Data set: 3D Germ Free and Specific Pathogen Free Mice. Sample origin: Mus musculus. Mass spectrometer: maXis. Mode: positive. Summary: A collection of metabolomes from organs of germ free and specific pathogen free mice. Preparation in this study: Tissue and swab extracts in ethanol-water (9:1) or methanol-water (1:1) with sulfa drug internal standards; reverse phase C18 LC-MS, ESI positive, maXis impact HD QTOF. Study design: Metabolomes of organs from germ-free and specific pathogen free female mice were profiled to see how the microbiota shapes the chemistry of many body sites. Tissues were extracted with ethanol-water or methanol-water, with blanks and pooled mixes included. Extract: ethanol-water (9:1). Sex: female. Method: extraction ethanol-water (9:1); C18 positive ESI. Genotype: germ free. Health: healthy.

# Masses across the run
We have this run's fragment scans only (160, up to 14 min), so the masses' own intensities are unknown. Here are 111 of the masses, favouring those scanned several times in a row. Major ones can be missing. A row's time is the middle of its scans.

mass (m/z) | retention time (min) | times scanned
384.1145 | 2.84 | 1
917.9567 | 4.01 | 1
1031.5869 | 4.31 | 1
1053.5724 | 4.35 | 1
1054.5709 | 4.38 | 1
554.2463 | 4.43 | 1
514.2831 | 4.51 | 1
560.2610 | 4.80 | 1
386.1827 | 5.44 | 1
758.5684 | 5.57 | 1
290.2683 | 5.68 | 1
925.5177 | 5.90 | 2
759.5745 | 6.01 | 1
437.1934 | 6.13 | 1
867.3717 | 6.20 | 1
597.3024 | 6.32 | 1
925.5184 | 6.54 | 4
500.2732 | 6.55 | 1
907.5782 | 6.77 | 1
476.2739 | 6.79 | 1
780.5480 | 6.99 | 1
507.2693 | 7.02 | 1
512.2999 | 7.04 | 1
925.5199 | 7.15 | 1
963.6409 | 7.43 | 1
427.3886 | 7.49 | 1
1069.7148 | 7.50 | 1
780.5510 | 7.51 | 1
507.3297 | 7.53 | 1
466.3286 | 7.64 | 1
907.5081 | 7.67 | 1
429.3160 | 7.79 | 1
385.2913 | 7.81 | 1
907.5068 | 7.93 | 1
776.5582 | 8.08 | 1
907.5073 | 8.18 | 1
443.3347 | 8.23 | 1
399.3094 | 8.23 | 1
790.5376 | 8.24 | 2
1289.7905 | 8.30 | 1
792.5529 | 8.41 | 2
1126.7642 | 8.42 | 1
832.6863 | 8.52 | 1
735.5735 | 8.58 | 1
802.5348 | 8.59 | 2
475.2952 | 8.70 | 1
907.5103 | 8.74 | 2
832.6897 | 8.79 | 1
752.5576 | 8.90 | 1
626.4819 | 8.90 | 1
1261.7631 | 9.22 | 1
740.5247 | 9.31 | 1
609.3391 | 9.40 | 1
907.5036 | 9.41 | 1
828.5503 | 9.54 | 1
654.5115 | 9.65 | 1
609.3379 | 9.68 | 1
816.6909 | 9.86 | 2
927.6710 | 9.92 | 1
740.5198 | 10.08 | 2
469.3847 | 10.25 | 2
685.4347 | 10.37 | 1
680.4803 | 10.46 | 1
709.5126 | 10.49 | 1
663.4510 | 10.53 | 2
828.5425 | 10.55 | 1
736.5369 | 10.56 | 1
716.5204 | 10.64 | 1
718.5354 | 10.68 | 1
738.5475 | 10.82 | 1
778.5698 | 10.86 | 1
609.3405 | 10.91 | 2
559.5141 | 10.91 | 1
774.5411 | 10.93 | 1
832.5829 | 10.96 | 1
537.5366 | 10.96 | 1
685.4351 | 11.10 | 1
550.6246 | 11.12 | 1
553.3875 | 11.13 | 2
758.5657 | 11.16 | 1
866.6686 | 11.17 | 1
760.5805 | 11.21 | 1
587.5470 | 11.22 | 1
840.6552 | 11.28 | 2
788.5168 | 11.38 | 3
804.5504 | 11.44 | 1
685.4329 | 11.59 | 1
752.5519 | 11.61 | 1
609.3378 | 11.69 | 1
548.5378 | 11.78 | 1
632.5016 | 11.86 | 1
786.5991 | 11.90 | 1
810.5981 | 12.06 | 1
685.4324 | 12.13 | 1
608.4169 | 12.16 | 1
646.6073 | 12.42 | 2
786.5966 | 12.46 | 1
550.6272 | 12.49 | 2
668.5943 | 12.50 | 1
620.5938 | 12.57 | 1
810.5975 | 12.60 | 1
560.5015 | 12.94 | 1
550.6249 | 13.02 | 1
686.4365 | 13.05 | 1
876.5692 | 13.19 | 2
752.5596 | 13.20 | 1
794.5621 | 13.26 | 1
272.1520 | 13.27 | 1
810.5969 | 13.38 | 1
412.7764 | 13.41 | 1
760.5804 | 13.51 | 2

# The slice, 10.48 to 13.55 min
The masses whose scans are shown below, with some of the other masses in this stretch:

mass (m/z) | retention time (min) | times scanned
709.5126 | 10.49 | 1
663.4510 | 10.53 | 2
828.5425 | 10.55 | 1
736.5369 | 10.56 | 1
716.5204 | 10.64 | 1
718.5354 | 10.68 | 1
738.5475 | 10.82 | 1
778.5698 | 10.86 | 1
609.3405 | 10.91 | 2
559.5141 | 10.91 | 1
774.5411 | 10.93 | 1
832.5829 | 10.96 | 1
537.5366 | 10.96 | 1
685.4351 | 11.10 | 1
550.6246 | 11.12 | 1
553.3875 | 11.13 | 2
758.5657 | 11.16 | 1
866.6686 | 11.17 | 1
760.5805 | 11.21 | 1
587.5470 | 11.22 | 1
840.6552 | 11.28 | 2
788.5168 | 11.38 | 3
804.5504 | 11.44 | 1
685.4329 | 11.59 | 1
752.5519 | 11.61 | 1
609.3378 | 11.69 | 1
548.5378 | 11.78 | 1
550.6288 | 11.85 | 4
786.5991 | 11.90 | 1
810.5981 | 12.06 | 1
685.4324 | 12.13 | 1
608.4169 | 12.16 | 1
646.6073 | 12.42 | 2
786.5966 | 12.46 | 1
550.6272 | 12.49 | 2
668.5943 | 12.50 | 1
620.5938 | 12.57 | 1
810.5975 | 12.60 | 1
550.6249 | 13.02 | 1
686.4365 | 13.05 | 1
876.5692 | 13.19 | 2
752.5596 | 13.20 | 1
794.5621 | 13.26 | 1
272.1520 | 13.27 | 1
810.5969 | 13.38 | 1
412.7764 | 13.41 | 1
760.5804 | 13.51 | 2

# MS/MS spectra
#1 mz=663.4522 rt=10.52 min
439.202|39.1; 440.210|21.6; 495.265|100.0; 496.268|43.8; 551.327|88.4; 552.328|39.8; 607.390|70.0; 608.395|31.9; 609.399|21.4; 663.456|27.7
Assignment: [M+H]+ of C42H63O4P. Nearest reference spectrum Tris(2,4-di-tert-butylphenyl)phosphate, CC(C)(C)c1ccc(OP(=O)(Oc2ccc(C(C)(C)C)cc2C(C)(C)C)Oc2ccc(C(C)(C)C)cc2C(C)(C)C)c(C(C)(C)C)c1; the fit is partial, so an isomer is as likely.
Annotated peaks:
439.202 C26H32O4P+
440.210 C26H33O4P+•
495.265 C30H40O4P+
551.327 C34H48O4P+
607.390 C38H56O4P+ loss of C4H8
663.456 C42H64O4P+ (precursor)

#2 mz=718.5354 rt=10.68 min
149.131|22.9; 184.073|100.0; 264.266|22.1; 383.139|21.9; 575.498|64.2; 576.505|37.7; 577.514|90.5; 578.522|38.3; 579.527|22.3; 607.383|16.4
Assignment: The ion is C39H77NO8P+.
Annotated peaks:
184.073 C5H15NO4P+

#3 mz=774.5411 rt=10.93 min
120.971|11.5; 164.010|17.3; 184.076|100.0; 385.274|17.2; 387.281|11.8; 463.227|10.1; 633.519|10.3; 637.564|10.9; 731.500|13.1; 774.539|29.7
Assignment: Ion formula probably C45H77NO7P+.
Annotated peaks:
164.010 C4H7NO4P+
184.076 C12H10NO+
463.227 C25H36O6P+
731.500 C43H72O7P+ loss of C2H5N
774.539 C45H77NO7P+ (precursor)

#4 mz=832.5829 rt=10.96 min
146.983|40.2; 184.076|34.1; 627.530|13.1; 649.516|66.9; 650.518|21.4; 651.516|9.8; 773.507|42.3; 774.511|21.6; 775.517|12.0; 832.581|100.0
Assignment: Ion C46H84NNaO8P+, likely [M+Na]+ of C46H84NO8P; structure open.
Annotated peaks:
146.983 C4H4O4P+
184.076 C12H10NO+
773.507 C43H75NaO8P+ loss of C3H9N
832.581 C46H84NNaO8P+ (precursor)

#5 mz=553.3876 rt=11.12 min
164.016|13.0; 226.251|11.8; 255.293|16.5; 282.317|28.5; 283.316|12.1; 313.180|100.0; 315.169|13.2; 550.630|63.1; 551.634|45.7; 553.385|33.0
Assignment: Ion formula probably C33H54NaO5+. A better scan would help confirm this. Much of the strong signal is not assigned to this ion.

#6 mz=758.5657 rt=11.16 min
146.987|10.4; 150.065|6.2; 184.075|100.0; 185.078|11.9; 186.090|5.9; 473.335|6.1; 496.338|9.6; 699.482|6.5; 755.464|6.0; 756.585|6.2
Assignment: Lipid: PC 34:2 (C42H80NO8P, [M+H]+).
Annotated peaks:
184.075 C12H10NO+
186.090 C5H17NO4P+
496.338 C24H51NO7P+

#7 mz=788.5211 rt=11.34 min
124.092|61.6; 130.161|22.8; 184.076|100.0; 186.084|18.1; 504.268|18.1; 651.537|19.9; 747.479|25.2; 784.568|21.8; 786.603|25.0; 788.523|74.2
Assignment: Ion formula probably C45H75NO8P+.

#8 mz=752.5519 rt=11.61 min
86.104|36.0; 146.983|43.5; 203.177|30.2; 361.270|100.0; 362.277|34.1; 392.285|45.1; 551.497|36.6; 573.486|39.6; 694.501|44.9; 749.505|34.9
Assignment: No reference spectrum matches. Formula: undetermined.

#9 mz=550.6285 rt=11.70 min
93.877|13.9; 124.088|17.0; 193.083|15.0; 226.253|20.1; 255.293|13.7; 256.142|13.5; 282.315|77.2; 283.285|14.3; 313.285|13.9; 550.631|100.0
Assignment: Ion formula probably C38H80N+. Much of the strong signal is not assigned to this ion.

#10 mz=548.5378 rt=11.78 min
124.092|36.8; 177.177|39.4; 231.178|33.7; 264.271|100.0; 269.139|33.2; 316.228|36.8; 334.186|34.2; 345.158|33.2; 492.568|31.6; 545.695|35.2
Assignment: Lipid: Cer 18:1;O2/18:0 (C36H71NO3, [M+H-H2O]+). Double-bond positions are not determined.

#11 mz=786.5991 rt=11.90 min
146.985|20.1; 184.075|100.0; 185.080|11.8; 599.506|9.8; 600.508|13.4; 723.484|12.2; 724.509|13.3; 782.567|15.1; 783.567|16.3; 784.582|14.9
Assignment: The ion is C44H85NO8P+.
Annotated peaks:
146.985 C4H4O4P+
184.075 C12H10NO+
600.508 C35H71NO4P+

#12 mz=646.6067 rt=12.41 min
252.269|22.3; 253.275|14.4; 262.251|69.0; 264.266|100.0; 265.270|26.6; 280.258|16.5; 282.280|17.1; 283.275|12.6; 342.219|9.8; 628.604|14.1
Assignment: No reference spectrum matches. Formula: undetermined.

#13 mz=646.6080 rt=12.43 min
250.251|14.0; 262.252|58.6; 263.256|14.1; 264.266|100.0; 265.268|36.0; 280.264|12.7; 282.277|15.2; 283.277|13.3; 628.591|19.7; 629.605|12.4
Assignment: Ion formula probably C42H80NO3+. A better scan would help confirm this. Much of the strong signal is not assigned to this ion.

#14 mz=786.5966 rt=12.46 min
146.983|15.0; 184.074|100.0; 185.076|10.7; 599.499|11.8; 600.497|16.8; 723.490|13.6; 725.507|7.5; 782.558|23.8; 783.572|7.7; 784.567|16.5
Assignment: Ion formula probably C44H85NO8P+.

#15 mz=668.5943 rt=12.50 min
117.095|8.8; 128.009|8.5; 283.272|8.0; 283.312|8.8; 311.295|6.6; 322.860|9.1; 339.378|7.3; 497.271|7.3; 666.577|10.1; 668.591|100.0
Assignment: Ion formula probably C42H79NNaO3+. This ion alone may not settle the call.

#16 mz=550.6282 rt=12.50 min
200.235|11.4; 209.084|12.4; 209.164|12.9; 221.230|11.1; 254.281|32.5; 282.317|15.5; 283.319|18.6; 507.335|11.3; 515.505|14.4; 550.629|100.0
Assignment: Ion formula probably C38H80N+. Much of the strong signal is not assigned to this ion.

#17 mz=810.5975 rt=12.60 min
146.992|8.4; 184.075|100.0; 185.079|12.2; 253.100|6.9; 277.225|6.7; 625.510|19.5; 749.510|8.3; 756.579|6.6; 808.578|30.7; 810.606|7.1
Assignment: PC 38:4, C46H84NO8P, [M+H]+; phosphatidylcholine by its class-specific fragments. Sum composition; the individual chains are not resolved.
Annotated peaks:
184.075 C12H10NO+
625.510 C40H67NO4+•
810.606 C46H85NO8P+ (precursor)

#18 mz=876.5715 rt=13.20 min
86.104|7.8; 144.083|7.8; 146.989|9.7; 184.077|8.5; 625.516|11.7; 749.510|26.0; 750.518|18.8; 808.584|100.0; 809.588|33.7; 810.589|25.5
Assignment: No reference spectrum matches. Formula: undetermined.

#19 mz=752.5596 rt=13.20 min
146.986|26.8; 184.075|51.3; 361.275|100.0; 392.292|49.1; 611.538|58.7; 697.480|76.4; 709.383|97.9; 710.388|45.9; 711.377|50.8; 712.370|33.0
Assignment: Ion formula probably C43H79NO7P+.

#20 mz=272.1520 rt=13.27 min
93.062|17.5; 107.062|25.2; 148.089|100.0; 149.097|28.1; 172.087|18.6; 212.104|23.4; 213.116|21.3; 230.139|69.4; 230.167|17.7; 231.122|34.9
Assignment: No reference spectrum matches. Formula: undetermined.

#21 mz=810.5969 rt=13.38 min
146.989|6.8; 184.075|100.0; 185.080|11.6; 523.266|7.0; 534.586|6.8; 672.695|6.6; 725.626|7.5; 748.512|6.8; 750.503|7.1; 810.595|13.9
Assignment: Level 3: PC 38:4 | C46H84NO8P | [M+H]+.
Annotated peaks:
184.075 C12H10NO+
810.595 C46H85NO8P+ (precursor)

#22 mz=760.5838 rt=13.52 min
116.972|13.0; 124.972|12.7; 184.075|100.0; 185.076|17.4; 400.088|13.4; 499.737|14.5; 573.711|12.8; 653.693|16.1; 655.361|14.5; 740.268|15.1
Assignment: Lipid: PC 34:1 (C42H82NO8P, [M+H]+). Sum composition; the individual chains are not resolved.
Annotated peaks:
184.075 C12H10NO+

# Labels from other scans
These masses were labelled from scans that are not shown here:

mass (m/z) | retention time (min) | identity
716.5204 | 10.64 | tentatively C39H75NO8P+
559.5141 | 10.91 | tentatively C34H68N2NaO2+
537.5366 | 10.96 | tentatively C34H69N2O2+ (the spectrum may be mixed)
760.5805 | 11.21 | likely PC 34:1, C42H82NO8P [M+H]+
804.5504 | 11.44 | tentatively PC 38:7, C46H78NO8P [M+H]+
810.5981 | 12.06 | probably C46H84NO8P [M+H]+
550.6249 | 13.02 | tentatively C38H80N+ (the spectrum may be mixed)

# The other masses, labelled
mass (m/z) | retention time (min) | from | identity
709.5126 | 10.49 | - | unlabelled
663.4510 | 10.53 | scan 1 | tentatively Tris(2,4-di-tert-butylphenyl)phosphate or an isomer, C42H63O4P [M+H]+, usually a lab contaminant
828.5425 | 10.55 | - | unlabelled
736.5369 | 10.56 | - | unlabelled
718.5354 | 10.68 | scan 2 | C39H77NO8P+
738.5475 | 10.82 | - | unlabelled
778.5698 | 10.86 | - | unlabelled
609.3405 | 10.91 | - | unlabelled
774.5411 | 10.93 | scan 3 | tentatively C45H77NO7P+
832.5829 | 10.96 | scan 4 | probably C46H84NO8P [M+Na]+
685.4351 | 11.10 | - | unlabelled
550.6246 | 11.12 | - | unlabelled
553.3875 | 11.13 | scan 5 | tentatively C33H54NaO5+ (the spectrum may be mixed)
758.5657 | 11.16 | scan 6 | PC 34:2, C42H80NO8P [M+H]+
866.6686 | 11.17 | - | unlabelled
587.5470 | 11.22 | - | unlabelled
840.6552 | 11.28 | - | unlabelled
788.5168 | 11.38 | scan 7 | tentatively C45H75NO8P+
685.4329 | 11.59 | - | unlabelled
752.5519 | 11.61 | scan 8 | unlabelled
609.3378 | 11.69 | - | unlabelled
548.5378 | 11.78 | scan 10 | Cer 18:1;O2/18:0, C36H71NO3 [M+H-H2O]+
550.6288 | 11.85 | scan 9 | tentatively C38H80N+ (the spectrum may be mixed)
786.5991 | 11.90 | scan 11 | C44H85NO8P+
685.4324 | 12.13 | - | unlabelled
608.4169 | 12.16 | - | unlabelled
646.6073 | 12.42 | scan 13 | tentatively C42H80NO3+ (the spectrum may be mixed)
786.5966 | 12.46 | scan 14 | tentatively C44H85NO8P+
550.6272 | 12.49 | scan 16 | tentatively C38H80N+ (the spectrum may be mixed)
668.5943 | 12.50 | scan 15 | tentatively C42H79NNaO3+
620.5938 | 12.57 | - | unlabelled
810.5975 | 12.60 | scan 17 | PC 38:4, C46H84NO8P [M+H]+
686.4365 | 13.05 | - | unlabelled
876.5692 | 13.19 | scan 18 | unlabelled
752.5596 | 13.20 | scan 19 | tentatively C43H79NO7P+
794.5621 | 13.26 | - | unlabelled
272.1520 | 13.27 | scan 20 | unlabelled
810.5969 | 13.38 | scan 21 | PC 38:4, C46H84NO8P [M+H]+
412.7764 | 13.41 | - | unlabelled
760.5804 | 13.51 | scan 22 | PC 34:1, C42H82NO8P [M+H]+